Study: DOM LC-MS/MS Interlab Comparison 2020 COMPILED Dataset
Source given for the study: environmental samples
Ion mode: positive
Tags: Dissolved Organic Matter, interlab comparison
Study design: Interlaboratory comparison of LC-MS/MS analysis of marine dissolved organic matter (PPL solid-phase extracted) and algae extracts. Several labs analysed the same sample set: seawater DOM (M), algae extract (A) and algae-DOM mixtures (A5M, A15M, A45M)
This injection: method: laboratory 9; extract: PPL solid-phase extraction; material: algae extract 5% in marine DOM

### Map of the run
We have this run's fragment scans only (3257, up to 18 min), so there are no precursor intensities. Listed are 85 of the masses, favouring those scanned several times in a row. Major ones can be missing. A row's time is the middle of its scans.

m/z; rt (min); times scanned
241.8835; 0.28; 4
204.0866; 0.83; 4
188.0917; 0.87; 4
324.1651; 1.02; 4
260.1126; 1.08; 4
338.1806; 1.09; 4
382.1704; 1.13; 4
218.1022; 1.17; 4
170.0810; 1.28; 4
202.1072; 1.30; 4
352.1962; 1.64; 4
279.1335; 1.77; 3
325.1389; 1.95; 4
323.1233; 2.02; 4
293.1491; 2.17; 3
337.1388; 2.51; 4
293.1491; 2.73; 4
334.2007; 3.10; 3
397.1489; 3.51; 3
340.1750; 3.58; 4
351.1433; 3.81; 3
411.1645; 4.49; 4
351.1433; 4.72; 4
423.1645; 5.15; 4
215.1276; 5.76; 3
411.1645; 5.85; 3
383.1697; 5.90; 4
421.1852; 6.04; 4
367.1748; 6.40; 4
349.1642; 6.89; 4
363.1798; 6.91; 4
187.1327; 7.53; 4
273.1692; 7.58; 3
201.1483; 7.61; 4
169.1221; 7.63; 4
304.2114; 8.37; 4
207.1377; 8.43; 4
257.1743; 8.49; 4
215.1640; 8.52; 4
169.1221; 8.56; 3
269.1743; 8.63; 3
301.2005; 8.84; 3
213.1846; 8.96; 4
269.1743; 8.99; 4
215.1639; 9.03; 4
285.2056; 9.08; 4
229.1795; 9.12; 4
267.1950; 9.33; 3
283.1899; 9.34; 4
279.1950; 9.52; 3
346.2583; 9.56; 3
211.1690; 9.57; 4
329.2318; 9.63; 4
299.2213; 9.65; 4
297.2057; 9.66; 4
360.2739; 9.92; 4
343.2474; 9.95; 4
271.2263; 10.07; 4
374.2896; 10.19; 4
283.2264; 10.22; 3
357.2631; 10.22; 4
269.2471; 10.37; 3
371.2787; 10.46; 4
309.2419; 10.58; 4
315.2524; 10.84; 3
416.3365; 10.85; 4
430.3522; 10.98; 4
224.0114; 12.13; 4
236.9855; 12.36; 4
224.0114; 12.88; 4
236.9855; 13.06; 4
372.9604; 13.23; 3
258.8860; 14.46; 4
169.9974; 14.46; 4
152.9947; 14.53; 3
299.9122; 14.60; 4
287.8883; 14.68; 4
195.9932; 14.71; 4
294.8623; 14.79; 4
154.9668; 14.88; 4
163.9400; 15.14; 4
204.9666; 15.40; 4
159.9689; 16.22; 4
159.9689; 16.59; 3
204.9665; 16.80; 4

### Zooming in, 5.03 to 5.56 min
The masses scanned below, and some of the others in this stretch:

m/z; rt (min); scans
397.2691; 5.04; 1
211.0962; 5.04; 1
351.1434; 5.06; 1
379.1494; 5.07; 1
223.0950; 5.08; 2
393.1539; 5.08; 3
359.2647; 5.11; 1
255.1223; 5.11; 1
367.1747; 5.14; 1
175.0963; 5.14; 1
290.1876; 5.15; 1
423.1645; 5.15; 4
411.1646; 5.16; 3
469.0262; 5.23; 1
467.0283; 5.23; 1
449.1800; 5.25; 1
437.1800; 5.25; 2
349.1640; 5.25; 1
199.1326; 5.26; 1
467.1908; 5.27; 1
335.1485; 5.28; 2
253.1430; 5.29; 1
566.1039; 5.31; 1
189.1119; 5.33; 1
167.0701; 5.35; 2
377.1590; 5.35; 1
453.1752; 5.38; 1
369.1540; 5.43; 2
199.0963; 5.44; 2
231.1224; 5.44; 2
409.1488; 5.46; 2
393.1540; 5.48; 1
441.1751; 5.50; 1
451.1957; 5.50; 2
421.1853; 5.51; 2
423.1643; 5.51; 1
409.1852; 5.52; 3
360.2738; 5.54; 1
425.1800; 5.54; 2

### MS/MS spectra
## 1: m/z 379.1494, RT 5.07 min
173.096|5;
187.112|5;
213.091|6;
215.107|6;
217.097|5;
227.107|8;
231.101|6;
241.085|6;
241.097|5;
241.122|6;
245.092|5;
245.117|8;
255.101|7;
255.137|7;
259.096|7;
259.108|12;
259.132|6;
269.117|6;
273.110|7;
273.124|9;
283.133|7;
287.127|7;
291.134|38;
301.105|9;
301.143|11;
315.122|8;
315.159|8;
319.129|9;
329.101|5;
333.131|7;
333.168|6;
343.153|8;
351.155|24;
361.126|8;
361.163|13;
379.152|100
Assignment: Best ion formula, uncertain: C18H23N2O7+. This scan alone may not settle the call. Estimated probability 0.87.
Peak formulas, by exact mass:
173.096 = C12H13O+
187.112 = C13H15O+
213.091 = C14H13O2+
215.107 = C14H15O2+
217.097 = C12H13N2O2+
227.107 = C15H15O2+
231.101 = C14H15O3+
241.097 = C14H13N2O2+
241.122 = C16H17O2+
245.092 = C13H13N2O3+
245.117 = C15H17O3+
259.108 = C14H15N2O3+
269.117 = C17H17O3+
273.124 = C15H17N2O3+
291.134 = C15H19N2O4+ loss of C3H4O3
319.129 = C16H19N2O5+ loss of C2H4O2
351.155 = C17H23N2O6+ loss of CO
379.152 = C18H23N2O7+ (precursor)

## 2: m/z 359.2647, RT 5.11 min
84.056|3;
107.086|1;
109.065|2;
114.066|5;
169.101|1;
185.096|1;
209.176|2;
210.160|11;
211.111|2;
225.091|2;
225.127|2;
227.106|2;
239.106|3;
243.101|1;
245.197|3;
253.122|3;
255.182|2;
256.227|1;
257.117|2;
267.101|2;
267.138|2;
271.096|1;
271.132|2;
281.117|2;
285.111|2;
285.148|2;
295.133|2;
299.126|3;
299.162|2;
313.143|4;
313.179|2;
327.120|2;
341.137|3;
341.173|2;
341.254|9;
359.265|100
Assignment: Mass differences fit H2O to 341.254. Small ions: 114.066 C4H8N3O+, 109.065 C7H9O+, 107.086 C8H11+, 84.056 C3H6N3+.

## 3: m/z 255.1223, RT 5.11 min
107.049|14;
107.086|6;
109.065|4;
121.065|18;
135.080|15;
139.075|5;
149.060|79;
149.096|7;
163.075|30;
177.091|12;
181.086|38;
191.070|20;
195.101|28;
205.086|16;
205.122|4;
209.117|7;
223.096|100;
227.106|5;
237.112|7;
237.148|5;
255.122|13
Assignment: C13H19O5+; most likely C13H18O5 as [M+H]+. No structure assigned. Estimated probability 0.88.
Peak formulas, by exact mass:
107.049 = C7H7O+
107.086 = C8H11+
109.065 = C7H9O+
121.065 = C8H9O+
135.080 = C9H11O+
139.075 = C8H11O2+
149.060 = C9H9O2+
149.096 = C10H13O+
163.075 = C10H11O2+ loss of C3H8O3
177.091 = C11H13O2+ loss of C2H6O3
181.086 = C10H13O3+ loss of C3H6O2
191.070 = C11H11O3+
195.101 = C11H15O3+ loss of C2H4O2
205.086 = C12H13O3+
209.117 = C12H17O3+ loss of CH2O2
223.096 = C12H15O4+ loss of CH4O
237.112 = C13H17O4+ loss of H2O
255.122 = C13H19O5+ (precursor)

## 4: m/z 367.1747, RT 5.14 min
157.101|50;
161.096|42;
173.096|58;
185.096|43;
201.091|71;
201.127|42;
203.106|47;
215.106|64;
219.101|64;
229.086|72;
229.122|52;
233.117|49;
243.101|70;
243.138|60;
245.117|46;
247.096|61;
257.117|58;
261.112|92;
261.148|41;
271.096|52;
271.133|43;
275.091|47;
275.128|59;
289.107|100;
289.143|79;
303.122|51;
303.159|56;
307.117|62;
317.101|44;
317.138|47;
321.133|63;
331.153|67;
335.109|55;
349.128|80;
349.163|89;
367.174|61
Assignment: C19H27O7+; most likely C19H26O7 as [M+H]+. No structure assigned. Estimated probability 0.86.
Peak formulas, by exact mass:
157.101 = C12H13+
161.096 = C11H13O+
173.096 = C12H13O+
185.096 = C13H13O+
201.091 = C13H13O2+
201.127 = C14H17O+
203.106 = C13H15O2+
215.106 = C14H15O2+
219.101 = C13H15O3+
229.122 = C15H17O2+
233.117 = C14H17O3+
243.138 = C16H19O2+
245.117 = C15H17O3+
247.096 = C14H15O4+
257.117 = C16H17O3+
261.112 = C15H17O4+
261.148 = C16H21O3+
271.096 = C16H15O4+
271.133 = C17H19O3+
275.128 = C16H19O4+ loss of C3H8O3
289.107 = C16H17O5+
367.174 = C19H27O7+ (precursor)

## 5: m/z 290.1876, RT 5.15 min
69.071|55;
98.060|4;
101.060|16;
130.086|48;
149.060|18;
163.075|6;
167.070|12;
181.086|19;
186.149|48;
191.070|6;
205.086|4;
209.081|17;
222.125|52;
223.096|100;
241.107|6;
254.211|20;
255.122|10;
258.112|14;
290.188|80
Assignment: Probably not a sample metabolite as such: calcium adduct ion, CaC12H30N2O3+. Estimated probability 0.51.

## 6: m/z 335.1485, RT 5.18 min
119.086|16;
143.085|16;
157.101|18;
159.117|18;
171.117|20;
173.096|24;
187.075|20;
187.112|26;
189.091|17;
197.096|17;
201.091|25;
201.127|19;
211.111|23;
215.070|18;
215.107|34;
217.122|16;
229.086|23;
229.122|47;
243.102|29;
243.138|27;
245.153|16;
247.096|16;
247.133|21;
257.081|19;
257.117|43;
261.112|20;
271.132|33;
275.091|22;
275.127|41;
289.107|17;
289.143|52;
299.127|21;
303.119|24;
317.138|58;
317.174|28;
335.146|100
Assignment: Mass differences fit CH2O2 to 289.143, C2H4O2 to 275.127, CH2O2 + H2O to 271.132, C6H10O5 to 173.096. Small ions: 171.117 C13H15+, 159.117 C12H15+, 119.086 C9H11+.

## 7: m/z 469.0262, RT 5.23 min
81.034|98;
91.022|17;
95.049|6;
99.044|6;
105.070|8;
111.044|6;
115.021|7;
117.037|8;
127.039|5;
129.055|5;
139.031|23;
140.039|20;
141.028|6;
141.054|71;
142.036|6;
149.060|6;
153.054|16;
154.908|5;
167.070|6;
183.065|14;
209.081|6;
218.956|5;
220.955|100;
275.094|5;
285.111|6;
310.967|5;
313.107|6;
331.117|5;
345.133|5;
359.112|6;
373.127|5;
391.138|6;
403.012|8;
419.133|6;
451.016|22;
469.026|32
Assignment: Small ions: 153.054 C8H9O3+, 141.054 C7H9O3+, 129.055 C6H9O3+, 127.039 C6H7O3+, 111.044 C6H7O2+, 105.070 C8H9+, 99.044 C5H7O2+, 95.049 C6H7O+, 81.034 C5H5O+.

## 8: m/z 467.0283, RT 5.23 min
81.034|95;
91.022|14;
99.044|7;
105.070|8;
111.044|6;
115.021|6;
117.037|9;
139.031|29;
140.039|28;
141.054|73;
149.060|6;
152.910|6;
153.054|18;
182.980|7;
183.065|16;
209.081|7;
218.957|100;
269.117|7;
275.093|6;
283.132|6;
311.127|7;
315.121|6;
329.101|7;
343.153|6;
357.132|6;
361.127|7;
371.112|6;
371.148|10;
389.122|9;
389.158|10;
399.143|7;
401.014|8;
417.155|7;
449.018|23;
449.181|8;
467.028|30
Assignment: Small ions: 141.054 C7H9O3+, 111.044 C6H7O2+, 105.070 C8H9+, 99.044 C5H7O2+, 81.034 C5H5O+.

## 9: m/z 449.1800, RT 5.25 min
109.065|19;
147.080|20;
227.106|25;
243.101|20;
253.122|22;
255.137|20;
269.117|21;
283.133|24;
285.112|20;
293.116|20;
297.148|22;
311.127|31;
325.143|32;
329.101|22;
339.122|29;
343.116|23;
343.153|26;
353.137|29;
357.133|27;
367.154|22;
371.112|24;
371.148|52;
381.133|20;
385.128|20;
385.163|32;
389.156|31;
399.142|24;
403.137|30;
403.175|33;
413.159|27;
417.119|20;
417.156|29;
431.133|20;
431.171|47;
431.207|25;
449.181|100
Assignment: C23H29O9+; most likely C23H28O9 as [M+H]+. No structure assigned.

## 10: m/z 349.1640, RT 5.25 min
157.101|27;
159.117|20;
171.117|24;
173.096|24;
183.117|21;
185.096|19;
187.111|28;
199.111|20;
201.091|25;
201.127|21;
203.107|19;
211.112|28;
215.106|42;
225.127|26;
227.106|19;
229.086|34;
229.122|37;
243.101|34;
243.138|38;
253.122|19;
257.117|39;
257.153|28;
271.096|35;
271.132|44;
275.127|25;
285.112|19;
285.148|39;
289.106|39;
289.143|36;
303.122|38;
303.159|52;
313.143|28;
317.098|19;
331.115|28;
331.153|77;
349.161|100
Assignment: Mass differences fit 2 H2O to 313.143, CH2O2 to 303.159, C2H6O to 303.122, CH2O2 + H2O to 285.148. Small ions: 173.096 C12H13O+, 159.117 C12H15+.

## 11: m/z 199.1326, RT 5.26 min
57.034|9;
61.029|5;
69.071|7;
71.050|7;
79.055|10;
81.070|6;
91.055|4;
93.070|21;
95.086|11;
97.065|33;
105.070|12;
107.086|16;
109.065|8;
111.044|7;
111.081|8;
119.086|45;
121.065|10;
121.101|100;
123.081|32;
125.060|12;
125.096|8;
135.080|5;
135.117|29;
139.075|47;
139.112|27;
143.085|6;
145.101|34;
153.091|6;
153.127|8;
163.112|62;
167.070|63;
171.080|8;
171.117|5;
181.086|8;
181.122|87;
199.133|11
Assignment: C11H19O3+; most likely C11H18O3 as [M+H]+. No structure assigned. Estimated probability 0.88.
Peak formulas, by exact mass:
57.034 = C3H5O+
61.029 = C2H5O2+
69.071 = C5H9+
71.050 = C4H7O+
79.055 = C6H7+
81.070 = C6H9+
91.055 = C7H7+
93.070 = C7H9+
95.086 = C7H11+
97.065 = C6H9O+
105.070 = C8H9+
107.086 = C8H11+ loss of C3H8O3
109.065 = C7H9O+ loss of C4H10O2
111.044 = C6H7O2+ loss of C5H12O
111.081 = C7H11O+ loss of C4H8O2
119.086 = C9H11+
121.065 = C8H9O+
121.101 = C9H13+ loss of C2H6O3
123.081 = C8H11O+ loss of C3H8O2
125.060 = C7H9O2+ loss of C4H10O
125.096 = C8H13O+ loss of C3H6O2
135.080 = C9H11O+
135.117 = C10H15+ loss of CH2O2 + H2O
139.075 = C8H11O2+ loss of C3H8O
139.112 = C9H15O+ loss of C2H4O2
145.101 = C11H13+ loss of 3 H2O
153.091 = C9H13O2+ loss of C2H6O
153.127 = C10H17O+ loss of CH2O2
163.112 = C11H15O+ loss of 2 H2O
181.122 = C11H17O2+ loss of H2O
199.133 = C11H19O3+ (precursor)

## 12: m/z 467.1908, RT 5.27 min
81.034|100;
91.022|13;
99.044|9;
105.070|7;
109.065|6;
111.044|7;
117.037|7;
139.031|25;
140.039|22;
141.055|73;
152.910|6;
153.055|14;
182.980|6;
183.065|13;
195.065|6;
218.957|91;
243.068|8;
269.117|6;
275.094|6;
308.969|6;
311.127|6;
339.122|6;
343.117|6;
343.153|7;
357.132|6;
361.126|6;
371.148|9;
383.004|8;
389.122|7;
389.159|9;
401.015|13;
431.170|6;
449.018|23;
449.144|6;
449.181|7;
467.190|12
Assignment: Ion formula C23H31O10+; adduct and structure open. This scan alone may not settle the call. Estimated probability 0.94.
Peak formulas, by exact mass:
81.034 = C5H5O+
99.044 = C5H7O2+
105.070 = C8H9+
109.065 = C7H9O+
111.044 = C6H7O2+
141.055 = C7H9O3+
153.055 = C8H9O3+
183.065 = C9H11O4+
195.065 = C10H11O4+
269.117 = C17H17O3+
431.170 = C23H27O8+ loss of 2 H2O
449.181 = C23H29O9+ loss of H2O
467.190 = C23H31O10+ (precursor)

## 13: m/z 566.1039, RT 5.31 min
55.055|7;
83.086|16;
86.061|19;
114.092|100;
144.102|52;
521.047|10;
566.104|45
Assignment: Mass differences fit C2H7N to 521.047. Small ions: 144.102 C7H14NO2+, 114.092 C6H12NO+, 86.061 C4H8NO+, 83.086 C6H11+.

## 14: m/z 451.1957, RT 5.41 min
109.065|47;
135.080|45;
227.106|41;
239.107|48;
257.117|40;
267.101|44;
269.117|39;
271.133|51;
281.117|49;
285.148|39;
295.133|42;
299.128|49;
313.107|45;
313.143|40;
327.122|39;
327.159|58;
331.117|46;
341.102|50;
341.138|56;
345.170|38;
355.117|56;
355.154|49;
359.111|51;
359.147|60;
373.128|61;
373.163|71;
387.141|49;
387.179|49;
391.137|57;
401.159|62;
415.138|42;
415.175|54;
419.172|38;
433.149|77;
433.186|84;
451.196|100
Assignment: Ion formula C23H31O9+; adduct and structure open.

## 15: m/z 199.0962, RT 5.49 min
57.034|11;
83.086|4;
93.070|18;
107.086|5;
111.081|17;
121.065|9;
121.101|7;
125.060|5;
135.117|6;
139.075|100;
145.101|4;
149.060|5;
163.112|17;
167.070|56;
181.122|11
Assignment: C10H15O4+; most likely C10H14O4 as [M+H]+. No structure assigned. Estimated probability 0.88.
Peak formulas, by exact mass:
57.034 = C3H5O+
83.086 = C6H11+
93.070 = C7H9+
107.086 = C8H11+ loss of C2H4O4
111.081 = C7H11O+ loss of C3H4O3
121.065 = C8H9O+ loss of C2H6O3
121.101 = C9H13+ loss of CH2O4
125.060 = C7H9O2+ loss of C3H6O2
139.075 = C8H11O2+ loss of C2H4O2
149.060 = C9H9O2+
167.070 = C9H11O3+ loss of CH4O

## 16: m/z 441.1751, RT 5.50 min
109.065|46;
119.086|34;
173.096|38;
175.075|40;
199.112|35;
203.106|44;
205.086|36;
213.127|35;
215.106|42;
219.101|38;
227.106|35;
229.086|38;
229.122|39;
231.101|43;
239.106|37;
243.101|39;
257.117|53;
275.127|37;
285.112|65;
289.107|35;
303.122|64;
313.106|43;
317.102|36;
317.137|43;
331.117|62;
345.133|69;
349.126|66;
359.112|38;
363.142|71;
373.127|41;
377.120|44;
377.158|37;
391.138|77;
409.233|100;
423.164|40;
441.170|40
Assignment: Best ion formula, uncertain: C21H29O10+.

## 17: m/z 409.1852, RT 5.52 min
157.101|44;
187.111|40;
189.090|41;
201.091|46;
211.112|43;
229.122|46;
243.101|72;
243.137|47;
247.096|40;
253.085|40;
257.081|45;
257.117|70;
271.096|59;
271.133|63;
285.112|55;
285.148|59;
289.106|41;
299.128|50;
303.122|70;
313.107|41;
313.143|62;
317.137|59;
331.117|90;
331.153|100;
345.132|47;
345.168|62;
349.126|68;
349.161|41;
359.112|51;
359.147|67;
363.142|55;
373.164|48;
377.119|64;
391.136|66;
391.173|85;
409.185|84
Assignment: Ion formula C21H29O8+; adduct and structure open. This scan alone may not settle the call.

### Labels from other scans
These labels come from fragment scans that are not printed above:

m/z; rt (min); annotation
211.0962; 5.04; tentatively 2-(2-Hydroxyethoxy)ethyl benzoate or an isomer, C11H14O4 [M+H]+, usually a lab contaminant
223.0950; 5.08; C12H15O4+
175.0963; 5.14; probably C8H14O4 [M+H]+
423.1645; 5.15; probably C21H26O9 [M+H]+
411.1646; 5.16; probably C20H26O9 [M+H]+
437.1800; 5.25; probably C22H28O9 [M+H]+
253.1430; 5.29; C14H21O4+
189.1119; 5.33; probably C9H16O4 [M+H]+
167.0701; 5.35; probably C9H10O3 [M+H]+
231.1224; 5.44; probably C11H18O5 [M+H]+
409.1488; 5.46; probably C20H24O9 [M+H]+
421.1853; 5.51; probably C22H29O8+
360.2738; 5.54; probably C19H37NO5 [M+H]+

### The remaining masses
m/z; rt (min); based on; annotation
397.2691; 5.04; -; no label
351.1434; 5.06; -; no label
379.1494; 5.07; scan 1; tentatively C18H23N2O7+
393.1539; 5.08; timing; probably [M+H-H2O]+ of the molecule that gives 411.1646 (C20H26O9)
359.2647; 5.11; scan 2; no label
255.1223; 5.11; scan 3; probably C13H18O5 [M+H]+
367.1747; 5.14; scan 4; probably C19H26O7 [M+H]+
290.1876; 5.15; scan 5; probably a calcium adduct ion
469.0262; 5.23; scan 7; no label
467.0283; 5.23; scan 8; no label
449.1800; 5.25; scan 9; probably C23H28O9 [M+H]+
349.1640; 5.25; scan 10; no label
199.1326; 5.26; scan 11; probably C11H18O3 [M+H]+
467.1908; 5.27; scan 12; probably C23H31O10+
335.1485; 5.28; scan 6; no label
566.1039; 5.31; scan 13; no label
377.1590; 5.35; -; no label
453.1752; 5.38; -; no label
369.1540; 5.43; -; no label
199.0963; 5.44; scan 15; probably C10H14O4 [M+H]+
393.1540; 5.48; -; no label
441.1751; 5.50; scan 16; tentatively C21H29O10+
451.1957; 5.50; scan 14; probably C23H31O9+
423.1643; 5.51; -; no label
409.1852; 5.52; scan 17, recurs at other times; probably C21H29O8+ (perhaps background, or a peak's tail)
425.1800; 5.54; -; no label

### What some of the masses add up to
- At 5.16 min, 2 masses probably come from one molecule, C20H26O9: 411.1646 [M+H]+ and 393.1539 [M+H-H2O]+.